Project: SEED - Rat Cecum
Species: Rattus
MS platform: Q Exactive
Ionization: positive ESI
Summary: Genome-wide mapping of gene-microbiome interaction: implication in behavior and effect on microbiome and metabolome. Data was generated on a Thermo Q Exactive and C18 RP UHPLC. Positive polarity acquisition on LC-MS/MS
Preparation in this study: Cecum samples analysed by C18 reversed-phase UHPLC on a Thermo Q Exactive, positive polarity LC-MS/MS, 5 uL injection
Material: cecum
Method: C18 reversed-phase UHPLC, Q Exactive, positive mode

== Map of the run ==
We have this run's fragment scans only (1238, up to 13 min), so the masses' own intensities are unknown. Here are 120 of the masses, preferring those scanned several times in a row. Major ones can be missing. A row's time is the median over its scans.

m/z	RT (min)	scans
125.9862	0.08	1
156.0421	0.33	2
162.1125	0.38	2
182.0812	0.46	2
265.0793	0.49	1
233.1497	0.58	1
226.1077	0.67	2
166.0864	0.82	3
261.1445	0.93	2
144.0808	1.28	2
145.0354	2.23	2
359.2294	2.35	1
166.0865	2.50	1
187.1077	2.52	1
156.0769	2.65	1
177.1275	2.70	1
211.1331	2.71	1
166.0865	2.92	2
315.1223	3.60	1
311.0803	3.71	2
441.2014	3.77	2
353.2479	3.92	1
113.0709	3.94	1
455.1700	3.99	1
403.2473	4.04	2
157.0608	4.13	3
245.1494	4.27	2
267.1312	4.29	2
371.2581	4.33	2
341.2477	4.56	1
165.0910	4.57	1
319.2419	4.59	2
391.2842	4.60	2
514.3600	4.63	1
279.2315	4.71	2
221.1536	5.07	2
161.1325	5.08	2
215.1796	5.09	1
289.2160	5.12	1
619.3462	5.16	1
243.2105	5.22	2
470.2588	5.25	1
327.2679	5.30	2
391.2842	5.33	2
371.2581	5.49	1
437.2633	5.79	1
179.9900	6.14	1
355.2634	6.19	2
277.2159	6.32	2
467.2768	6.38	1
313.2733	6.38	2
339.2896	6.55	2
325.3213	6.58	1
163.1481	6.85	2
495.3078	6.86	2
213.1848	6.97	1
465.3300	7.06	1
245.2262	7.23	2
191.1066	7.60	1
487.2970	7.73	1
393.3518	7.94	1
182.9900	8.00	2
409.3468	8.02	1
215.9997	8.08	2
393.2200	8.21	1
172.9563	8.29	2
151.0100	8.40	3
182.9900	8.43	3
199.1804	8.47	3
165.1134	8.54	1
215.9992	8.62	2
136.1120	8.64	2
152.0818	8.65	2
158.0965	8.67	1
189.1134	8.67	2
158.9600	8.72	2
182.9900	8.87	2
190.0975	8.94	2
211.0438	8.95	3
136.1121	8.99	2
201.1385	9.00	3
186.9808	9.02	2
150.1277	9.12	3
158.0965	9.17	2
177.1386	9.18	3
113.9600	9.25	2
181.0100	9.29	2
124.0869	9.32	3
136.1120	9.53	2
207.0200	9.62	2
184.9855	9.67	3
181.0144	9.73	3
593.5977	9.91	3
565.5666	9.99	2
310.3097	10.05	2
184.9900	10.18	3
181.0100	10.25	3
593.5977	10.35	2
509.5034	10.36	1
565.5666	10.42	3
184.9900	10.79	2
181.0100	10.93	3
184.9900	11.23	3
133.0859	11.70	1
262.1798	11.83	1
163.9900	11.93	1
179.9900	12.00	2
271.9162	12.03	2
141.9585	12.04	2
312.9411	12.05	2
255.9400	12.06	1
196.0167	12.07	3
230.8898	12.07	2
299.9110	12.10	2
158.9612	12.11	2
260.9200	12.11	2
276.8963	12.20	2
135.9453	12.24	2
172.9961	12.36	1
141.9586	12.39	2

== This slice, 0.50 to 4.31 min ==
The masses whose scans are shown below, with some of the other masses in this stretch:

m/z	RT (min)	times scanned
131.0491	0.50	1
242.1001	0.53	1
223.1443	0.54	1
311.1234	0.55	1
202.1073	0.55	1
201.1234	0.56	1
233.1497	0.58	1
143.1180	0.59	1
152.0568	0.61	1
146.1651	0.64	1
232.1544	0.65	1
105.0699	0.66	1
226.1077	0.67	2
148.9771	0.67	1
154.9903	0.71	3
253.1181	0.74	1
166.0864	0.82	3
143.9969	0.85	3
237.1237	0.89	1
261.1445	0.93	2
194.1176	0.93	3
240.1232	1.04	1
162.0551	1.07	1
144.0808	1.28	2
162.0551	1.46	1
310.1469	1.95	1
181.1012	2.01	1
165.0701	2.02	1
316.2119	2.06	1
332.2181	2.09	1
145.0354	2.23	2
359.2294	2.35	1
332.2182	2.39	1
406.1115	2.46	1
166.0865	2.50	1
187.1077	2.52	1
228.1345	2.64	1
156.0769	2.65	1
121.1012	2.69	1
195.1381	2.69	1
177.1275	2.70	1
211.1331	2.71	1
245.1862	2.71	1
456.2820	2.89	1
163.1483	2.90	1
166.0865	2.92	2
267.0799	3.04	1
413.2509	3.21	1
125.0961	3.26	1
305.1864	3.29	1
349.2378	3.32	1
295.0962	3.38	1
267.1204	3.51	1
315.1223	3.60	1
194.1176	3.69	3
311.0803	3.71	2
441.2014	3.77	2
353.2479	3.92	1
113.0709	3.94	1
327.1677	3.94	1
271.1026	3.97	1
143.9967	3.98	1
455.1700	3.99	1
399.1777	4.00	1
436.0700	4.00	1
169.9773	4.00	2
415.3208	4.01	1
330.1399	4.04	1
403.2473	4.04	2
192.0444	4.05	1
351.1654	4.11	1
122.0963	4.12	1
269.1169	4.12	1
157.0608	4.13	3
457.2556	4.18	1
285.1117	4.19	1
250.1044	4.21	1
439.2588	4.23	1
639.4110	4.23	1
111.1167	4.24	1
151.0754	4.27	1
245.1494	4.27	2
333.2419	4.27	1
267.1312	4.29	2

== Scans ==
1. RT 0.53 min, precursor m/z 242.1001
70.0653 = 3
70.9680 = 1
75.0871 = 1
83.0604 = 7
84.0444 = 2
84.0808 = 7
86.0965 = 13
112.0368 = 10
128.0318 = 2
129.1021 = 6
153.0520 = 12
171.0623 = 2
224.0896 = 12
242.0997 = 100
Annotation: Losses from the precursor: H2O to 224.0896. [M+Na]+ of C9H17NO5, probably pantothenic acid, CC(C)(CO)C(O)C(=O)NCCC(=O)O. Likely class: Organooxygen compounds.
Structure candidates for C9H17NO5 [M+Na]+, most likely first:
  86% pantothenic acid, CC(C)(CO)C(O)C(=O)NCCC(=O)O
  14% not listed

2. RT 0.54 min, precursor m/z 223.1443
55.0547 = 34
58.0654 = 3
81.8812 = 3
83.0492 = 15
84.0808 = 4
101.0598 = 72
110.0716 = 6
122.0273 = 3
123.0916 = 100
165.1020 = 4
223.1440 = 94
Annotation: Best ion formula, uncertain: C12H19N2O2+.

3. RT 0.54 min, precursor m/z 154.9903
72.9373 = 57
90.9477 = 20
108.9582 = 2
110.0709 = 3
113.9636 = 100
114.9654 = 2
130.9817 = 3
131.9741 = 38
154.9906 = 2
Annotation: Likely inorganic or metal-containing ion.

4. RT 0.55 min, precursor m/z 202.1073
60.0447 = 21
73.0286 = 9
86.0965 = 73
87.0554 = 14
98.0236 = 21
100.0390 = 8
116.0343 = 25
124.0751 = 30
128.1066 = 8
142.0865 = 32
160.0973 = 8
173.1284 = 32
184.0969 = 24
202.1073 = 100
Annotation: Losses from the precursor: H2O to 184.0969, C2H2O to 160.0973, C2H4O2 to 142.0865, C2H2O3 to 128.1066. [M+H-H2O]+ of C9H17NO5, probably pantothenic acid, CC(C)(CO)C(O)C(=O)NCCC(=O)O. Likely class: Organooxygen compounds. This scan alone may not settle the call.
Structure candidates for C9H17NO5 [M+H-H2O]+, most likely first:
  78% pantothenic acid, CC(C)(CO)C(O)C(=O)NCCC(=O)O
  22% not listed

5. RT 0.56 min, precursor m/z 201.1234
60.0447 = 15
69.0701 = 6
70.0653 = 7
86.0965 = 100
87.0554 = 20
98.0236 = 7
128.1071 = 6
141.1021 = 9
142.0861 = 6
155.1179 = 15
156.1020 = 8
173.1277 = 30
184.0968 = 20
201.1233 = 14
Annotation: Losses from the precursor: NH3 to 184.0968, CO to 173.1277, CH2O2 to 155.1179. Likely formula C9H16N2O3 ([M+H]+, ion C9H17N2O3+). Likely class: Carboxylic acids and derivatives.
Structure candidates for C9H16N2O3 [M+H]+, most likely first:
  15% Cyclo-(Ile-Ser), CCC(C)C1NC(=O)C(CO)NC1=O
  15% CC(C)CC1N=C(O)C(CO)N=C1O
  70% not listed

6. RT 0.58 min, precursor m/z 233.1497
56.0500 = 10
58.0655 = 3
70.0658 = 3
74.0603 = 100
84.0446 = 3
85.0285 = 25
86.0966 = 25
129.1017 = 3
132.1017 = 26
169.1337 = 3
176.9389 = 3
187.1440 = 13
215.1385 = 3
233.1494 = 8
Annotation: Losses from the precursor: CH2O2 to 187.1440. Likely formula C10H20N2O4 ([M+H]+, ion C10H21N2O4+). Likely class: Carboxylic acids and derivatives.

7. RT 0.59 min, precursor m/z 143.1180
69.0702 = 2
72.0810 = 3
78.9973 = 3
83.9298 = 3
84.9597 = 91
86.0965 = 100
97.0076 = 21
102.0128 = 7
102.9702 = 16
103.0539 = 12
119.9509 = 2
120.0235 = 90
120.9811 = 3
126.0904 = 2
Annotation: Likely formula C7H14N2O ([M+H]+, ion C7H15N2O+). Much of the strong signal is not assigned to this ion.

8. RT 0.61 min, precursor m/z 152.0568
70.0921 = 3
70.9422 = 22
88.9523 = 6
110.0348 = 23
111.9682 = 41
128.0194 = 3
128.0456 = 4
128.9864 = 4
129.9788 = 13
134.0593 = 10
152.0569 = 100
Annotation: Composition C5H6N5O+; not identified further.

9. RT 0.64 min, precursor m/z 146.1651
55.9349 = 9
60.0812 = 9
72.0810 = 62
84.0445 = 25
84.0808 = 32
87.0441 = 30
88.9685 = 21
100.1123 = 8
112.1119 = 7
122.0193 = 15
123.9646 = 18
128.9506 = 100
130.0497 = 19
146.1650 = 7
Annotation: Assigned product ions: 100.1123 C6H14N+, 72.0810 C4H10N+, 60.0812 C3H10N+. Composition C7H20N3+; not identified further. Much of the strong signal is not assigned to this ion.

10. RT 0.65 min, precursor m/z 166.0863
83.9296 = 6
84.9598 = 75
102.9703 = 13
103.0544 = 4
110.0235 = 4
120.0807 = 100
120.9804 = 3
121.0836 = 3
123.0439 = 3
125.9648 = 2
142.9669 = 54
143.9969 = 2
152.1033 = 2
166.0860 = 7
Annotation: Losses from the precursor: CH2O2 to 120.0807. [M+H]+ of C9H11NO2; a weak lead is Phenylalanine, NC(Cc1ccccc1)C(=O)O or something close to it. Much of the strong signal is not assigned to this ion.

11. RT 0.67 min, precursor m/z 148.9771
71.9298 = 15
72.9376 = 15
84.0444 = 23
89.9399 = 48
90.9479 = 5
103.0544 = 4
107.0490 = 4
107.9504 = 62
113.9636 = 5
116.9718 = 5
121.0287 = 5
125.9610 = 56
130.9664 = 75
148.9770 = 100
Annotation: Likely inorganic or metal-containing ion.

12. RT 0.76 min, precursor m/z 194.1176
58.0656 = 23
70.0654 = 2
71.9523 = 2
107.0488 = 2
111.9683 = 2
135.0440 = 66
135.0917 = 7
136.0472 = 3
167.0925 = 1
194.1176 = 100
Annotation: Losses from the precursor: C3H9N to 135.0440. Assigned product ions: 135.0440 C8H7O2+, 58.0656 C3H8N+. [M]+ of C11H16NO2; best candidate, uncertain: (4-carboxyphenyl)methyl-trimethylazanium, C[N+](C)(C)Cc1ccc(C(=O)O)cc1.
Structure candidates for C11H16NO2 [M]+, most likely first:
  57% (4-carboxyphenyl)methyl-trimethylazanium, C[N+](C)(C)Cc1ccc(C(=O)O)cc1
  6% (3-carboxyphenyl)methyl-trimethylazanium, C[N+](C)(C)Cc1cccc(C(=O)O)c1
  37% not listed

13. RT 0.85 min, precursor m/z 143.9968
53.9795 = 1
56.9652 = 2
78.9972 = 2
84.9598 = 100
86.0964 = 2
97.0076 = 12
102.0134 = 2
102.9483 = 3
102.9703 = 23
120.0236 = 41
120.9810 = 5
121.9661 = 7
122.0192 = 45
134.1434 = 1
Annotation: Likely inorganic or metal-containing ion. This scan alone may not settle the call.

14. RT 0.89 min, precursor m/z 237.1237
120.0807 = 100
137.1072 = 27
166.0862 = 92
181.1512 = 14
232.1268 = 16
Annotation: Fragment formulas: 166.0862 C9H12NO2+, 137.1072 C8H13N2+, 120.0807 C8H10N+. [M+H]+ of C12H16N2O3; a weak lead is Ala-phe, CC(N)C(=O)NC(Cc1ccccc1)C(=O)O or something close to it.

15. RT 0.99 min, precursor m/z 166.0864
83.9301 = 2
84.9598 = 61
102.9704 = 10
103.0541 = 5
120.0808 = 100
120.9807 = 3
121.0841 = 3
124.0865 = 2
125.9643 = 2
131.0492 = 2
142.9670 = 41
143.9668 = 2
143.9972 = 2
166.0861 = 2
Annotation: Losses from the precursor: CH2O2 to 120.0808. [M+H]+ of C9H11NO2; a weak lead is Phenylalanine, NC(Cc1ccccc1)C(=O)O or something close to it. Much of the strong signal is not assigned to this ion.

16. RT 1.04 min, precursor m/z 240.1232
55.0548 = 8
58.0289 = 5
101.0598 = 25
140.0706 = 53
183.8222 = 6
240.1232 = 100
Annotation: Best ion formula, uncertain: C12H18NO4+.

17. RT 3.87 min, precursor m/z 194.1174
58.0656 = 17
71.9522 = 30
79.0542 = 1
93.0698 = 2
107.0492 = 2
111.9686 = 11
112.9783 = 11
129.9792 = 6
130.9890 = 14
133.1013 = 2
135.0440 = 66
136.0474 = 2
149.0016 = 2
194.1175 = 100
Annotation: Losses from the precursor: C3H9N to 135.0440. Likely formula C11H16NO2 ([M]+, ion C11H16NO2+).
Structure candidates for C11H16NO2 [M]+, most likely first:
  48% (4-carboxyphenyl)methyl-trimethylazanium, C[N+](C)(C)Cc1ccc(C(=O)O)cc1
  3% (3-carboxyphenyl)methyl-trimethylazanium, C[N+](C)(C)Cc1cccc(C(=O)O)c1
  49% not listed

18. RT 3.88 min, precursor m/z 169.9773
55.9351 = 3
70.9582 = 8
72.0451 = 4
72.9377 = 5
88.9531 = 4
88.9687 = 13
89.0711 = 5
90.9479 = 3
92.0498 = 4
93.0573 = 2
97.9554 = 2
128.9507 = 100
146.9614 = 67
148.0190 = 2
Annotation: Likely inorganic or metal-containing ion.

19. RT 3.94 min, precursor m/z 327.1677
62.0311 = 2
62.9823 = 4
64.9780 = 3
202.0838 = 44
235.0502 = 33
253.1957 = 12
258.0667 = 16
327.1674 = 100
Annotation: Best ion formula, uncertain: C17H24N2NaO3+. This scan alone may not settle the call.

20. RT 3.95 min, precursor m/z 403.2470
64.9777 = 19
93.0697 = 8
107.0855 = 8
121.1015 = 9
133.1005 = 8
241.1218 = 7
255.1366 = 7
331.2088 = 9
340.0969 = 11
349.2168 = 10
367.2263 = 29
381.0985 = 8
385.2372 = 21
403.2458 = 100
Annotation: Losses from the precursor: H2O to 385.2372, 2 H2O to 367.2263. Best ion formula, uncertain: C24H35O5+.

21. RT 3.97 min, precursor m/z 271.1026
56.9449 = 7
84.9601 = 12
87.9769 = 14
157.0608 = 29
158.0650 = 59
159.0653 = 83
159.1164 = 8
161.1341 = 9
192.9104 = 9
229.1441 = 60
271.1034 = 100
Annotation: By mass alone: 157.0608 C6H9N2O3+.

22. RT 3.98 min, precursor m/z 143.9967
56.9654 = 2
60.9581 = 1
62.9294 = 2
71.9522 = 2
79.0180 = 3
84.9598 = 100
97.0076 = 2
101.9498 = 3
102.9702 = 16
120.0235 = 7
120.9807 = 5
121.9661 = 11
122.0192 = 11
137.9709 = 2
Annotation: Likely inorganic or metal-containing ion.

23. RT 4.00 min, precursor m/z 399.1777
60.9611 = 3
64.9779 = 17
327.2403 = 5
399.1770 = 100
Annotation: Best ion formula, uncertain: C21H28NaO6+. This scan alone may not settle the call.

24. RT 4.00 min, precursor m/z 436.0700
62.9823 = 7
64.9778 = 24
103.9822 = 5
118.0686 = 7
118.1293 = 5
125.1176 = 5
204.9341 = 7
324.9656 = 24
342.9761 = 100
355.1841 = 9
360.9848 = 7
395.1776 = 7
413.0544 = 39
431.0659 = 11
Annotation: Likely inorganic or metal-containing ion.

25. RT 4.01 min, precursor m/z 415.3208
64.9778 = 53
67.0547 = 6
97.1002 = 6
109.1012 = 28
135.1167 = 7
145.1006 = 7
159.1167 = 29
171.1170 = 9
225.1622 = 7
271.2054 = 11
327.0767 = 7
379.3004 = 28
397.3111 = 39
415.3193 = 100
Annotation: Losses from the precursor: H2O to 397.3111, 2 H2O to 379.3004. Composition C27H43O3+; not identified further. Likely class: Steroids and steroid derivatives.
Structure candidates, most likely first:
  14% delta7-Dafachronic acid, CC(CCCC(C)C1CCC2C3=CCC4CC(=O)CCC4(C)C3CCC21C)C(=O)O as [M+H]+
  6% CC(CO)CCC(=O)C(C)C1=CCC2C3CC=C4CC(O)CCC4(C)C3CCC12C as [M+H]+
  3% CC(C=O)CCCC(C)C1C(=O)CC2C3CC=C4CC(O)CCC4(C)C3CCC21C as [M+H]+
  3% Calcitetrol, C=C1C(=CC=C2CCCC3(C)C2CCC3C(C)CCC(O)C(C)(C)O)CC(O)CC1O as [M+H-H2O]+
  74% not listed

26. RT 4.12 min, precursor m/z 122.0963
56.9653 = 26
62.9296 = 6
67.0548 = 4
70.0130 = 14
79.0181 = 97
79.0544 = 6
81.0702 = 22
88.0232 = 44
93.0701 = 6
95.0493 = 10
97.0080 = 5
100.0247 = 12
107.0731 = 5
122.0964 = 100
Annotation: Composition C8H12N+; not identified further. Much of the strong signal is not assigned to this ion.

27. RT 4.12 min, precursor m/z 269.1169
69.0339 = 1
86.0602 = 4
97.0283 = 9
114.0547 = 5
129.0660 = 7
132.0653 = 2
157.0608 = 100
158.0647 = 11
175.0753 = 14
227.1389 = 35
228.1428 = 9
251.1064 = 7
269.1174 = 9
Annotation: Composition C17H17O3+; not identified further. This scan alone may not settle the call. Much of the strong signal is not assigned to this ion.

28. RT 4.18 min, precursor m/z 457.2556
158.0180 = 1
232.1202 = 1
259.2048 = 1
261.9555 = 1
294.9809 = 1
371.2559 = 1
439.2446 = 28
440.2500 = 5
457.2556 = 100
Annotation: Losses from the precursor: H2O to 439.2446. Likely formula C25H38O6 ([M+Na]+, ion C25H38NaO6+).

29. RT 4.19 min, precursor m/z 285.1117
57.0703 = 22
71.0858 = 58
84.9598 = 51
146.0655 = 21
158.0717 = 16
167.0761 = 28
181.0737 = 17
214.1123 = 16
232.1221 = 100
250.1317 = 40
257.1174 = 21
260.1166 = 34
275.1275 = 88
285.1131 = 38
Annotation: Likely calcium adduct ion: CaC11H21N2O4+.

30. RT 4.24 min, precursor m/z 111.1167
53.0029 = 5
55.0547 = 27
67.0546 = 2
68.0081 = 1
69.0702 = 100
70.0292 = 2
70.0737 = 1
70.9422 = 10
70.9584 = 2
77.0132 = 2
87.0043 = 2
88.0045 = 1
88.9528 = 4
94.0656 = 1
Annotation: Losses from the precursor: C3H6 to 69.0702, C4H8 to 55.0547. Likely formula C8H16O ([M+H-H2O]+, ion C8H15+). This scan alone may not settle the call.
Structure candidates for C8H16O [M+H-H2O]+, most likely first:
  8% 1-Octen-3-ol, C=CC(O)CCCCC
  5% 2-Octen-4-ol, CC=CC(O)CCCC
  3% 3-methylhept-1-en-3-ol, C=CC(C)(O)CCCC
  84% not listed

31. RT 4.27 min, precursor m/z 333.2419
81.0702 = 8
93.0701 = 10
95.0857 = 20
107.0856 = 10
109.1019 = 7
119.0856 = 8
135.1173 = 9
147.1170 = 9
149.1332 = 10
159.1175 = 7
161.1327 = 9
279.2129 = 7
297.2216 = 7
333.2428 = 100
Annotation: Losses from the precursor: 2 H2O to 297.2216. Likely formula C21H32O3 ([M+H]+, ion C21H33O3+). Likely class: Steroids and steroid derivatives.
Structure candidates for C21H32O3 [M+H]+, most likely first:
  10% CC12CCC3C(CCC4CC(O)CCC43C)C1CC=C2C(=O)CO (in silico)
  7% Alfaxalone, CC(=O)C1CCC2C3CCC4CC(O)CCC4(C)C3C(=O)CC12C
  6% CC(=O)C1=CC(O)C2C3CCC4CC(O)CCC4(C)C3CCC12C
  4% CC(=O)C1CC2C3CCC4CC(O)CCC4(C)C3CCC2(C)C1=O
  3% CC(=O)C12OC1CC1C3CCC4CC(O)CCC4(C)C3CCC12C
  70% not listed

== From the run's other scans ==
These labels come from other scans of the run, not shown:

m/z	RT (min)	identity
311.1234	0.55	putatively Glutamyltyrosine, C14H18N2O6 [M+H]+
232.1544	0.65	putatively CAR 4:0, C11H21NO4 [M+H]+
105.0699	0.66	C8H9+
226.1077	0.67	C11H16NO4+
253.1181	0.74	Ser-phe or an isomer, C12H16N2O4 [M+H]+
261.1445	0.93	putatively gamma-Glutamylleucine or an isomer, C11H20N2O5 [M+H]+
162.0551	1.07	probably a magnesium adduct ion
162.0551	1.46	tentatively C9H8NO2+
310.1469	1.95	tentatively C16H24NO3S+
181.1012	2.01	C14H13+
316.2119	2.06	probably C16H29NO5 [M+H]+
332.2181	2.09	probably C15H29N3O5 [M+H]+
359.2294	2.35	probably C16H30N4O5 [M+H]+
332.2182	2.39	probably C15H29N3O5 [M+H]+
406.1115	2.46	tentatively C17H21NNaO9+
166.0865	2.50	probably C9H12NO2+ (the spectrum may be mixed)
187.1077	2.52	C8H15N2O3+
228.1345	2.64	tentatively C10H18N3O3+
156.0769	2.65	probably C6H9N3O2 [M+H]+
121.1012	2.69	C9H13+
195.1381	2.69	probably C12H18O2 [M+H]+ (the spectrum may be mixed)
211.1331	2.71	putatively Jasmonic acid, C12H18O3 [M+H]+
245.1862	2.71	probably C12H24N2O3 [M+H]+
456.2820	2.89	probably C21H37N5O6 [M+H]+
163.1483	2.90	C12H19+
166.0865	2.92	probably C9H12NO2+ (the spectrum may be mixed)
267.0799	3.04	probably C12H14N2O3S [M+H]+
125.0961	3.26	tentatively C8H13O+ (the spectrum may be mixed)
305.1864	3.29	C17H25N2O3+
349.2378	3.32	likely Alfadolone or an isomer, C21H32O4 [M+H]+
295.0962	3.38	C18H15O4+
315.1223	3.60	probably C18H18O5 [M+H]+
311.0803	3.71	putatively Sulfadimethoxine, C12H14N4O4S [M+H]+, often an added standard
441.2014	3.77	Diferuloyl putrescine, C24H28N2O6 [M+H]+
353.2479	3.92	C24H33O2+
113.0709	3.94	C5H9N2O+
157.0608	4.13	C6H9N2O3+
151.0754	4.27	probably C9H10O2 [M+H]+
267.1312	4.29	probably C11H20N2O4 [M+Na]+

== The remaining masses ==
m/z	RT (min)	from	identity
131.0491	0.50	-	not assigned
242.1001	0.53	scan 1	likely pantothenic acid, C9H17NO5 [M+Na]+
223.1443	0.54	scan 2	tentatively C12H19N2O2+
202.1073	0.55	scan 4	likely pantothenic acid, C9H17NO5 [M+H-H2O]+
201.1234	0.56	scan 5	probably C9H16N2O3 [M+H]+
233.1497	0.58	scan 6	probably C10H20N2O4 [M+H]+
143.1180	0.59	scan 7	probably C7H14N2O [M+H]+ (the spectrum may be mixed)
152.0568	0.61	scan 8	probably C5H6N5O+
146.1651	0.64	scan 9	probably C7H20N3+ (the spectrum may be mixed)
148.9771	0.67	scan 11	probably an inorganic or metal-containing ion
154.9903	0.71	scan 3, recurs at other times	probably an inorganic or metal-containing ion (perhaps background, or a peak's tail)
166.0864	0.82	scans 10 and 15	tentatively Phenylalanine or an isomer, C9H11NO2 [M+H]+ (the spectrum may be mixed)
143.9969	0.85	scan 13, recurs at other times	probably an inorganic or metal-containing ion (perhaps background, or a peak's tail)
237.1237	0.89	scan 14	tentatively Ala-phe or an isomer, C12H16N2O3 [M+H]+
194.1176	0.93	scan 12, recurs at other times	tentatively (4-carboxyphenyl)methyl-trimethylazanium, C11H16NO2 [M]+, usually a lab contaminant (perhaps background, or a peak's tail)
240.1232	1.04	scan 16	tentatively C12H18NO4+
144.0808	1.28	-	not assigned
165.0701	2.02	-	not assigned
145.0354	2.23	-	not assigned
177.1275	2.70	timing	probably [M+H-H2O]+ of the molecule that gives 195.1381 (C12H18O2)
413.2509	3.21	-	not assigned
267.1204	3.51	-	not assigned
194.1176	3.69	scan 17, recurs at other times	probably C11H16NO2 [M]+ (perhaps background, or a peak's tail)
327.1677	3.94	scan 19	tentatively C17H24N2NaO3+
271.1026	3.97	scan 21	not assigned
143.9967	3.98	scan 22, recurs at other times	probably an inorganic or metal-containing ion (perhaps background, or a peak's tail)
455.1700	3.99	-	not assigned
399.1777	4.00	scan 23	tentatively C21H28NaO6+
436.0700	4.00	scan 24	probably an inorganic or metal-containing ion
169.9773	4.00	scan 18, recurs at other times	probably an inorganic or metal-containing ion (perhaps background, or a peak's tail)
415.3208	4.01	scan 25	C27H43O3+
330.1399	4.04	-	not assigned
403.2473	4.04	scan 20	tentatively C24H35O5+
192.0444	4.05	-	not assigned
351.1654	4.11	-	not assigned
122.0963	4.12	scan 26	probably C8H12N+ (the spectrum may be mixed)
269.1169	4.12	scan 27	probably C17H17O3+ (the spectrum may be mixed)
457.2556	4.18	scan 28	probably C25H38O6 [M+Na]+
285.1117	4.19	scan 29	probably a calcium adduct ion
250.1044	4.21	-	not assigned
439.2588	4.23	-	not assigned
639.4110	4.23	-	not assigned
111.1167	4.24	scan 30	probably C8H16O [M+H-H2O]+
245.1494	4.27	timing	probably [M+H]+ of the molecule that gives 267.1312 (C11H20N2O4)
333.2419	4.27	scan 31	probably C21H32O3 [M+H]+

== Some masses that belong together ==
- At 2.69 min, 2 masses probably come from one molecule, C12H18O2: 195.1381 [M+H]+ and 177.1275 [M+H-H2O]+.
- At 4.29 min, 2 masses probably come from one molecule, C11H20N2O4: 267.1312 [M+Na]+ and 245.1494 [M+H]+.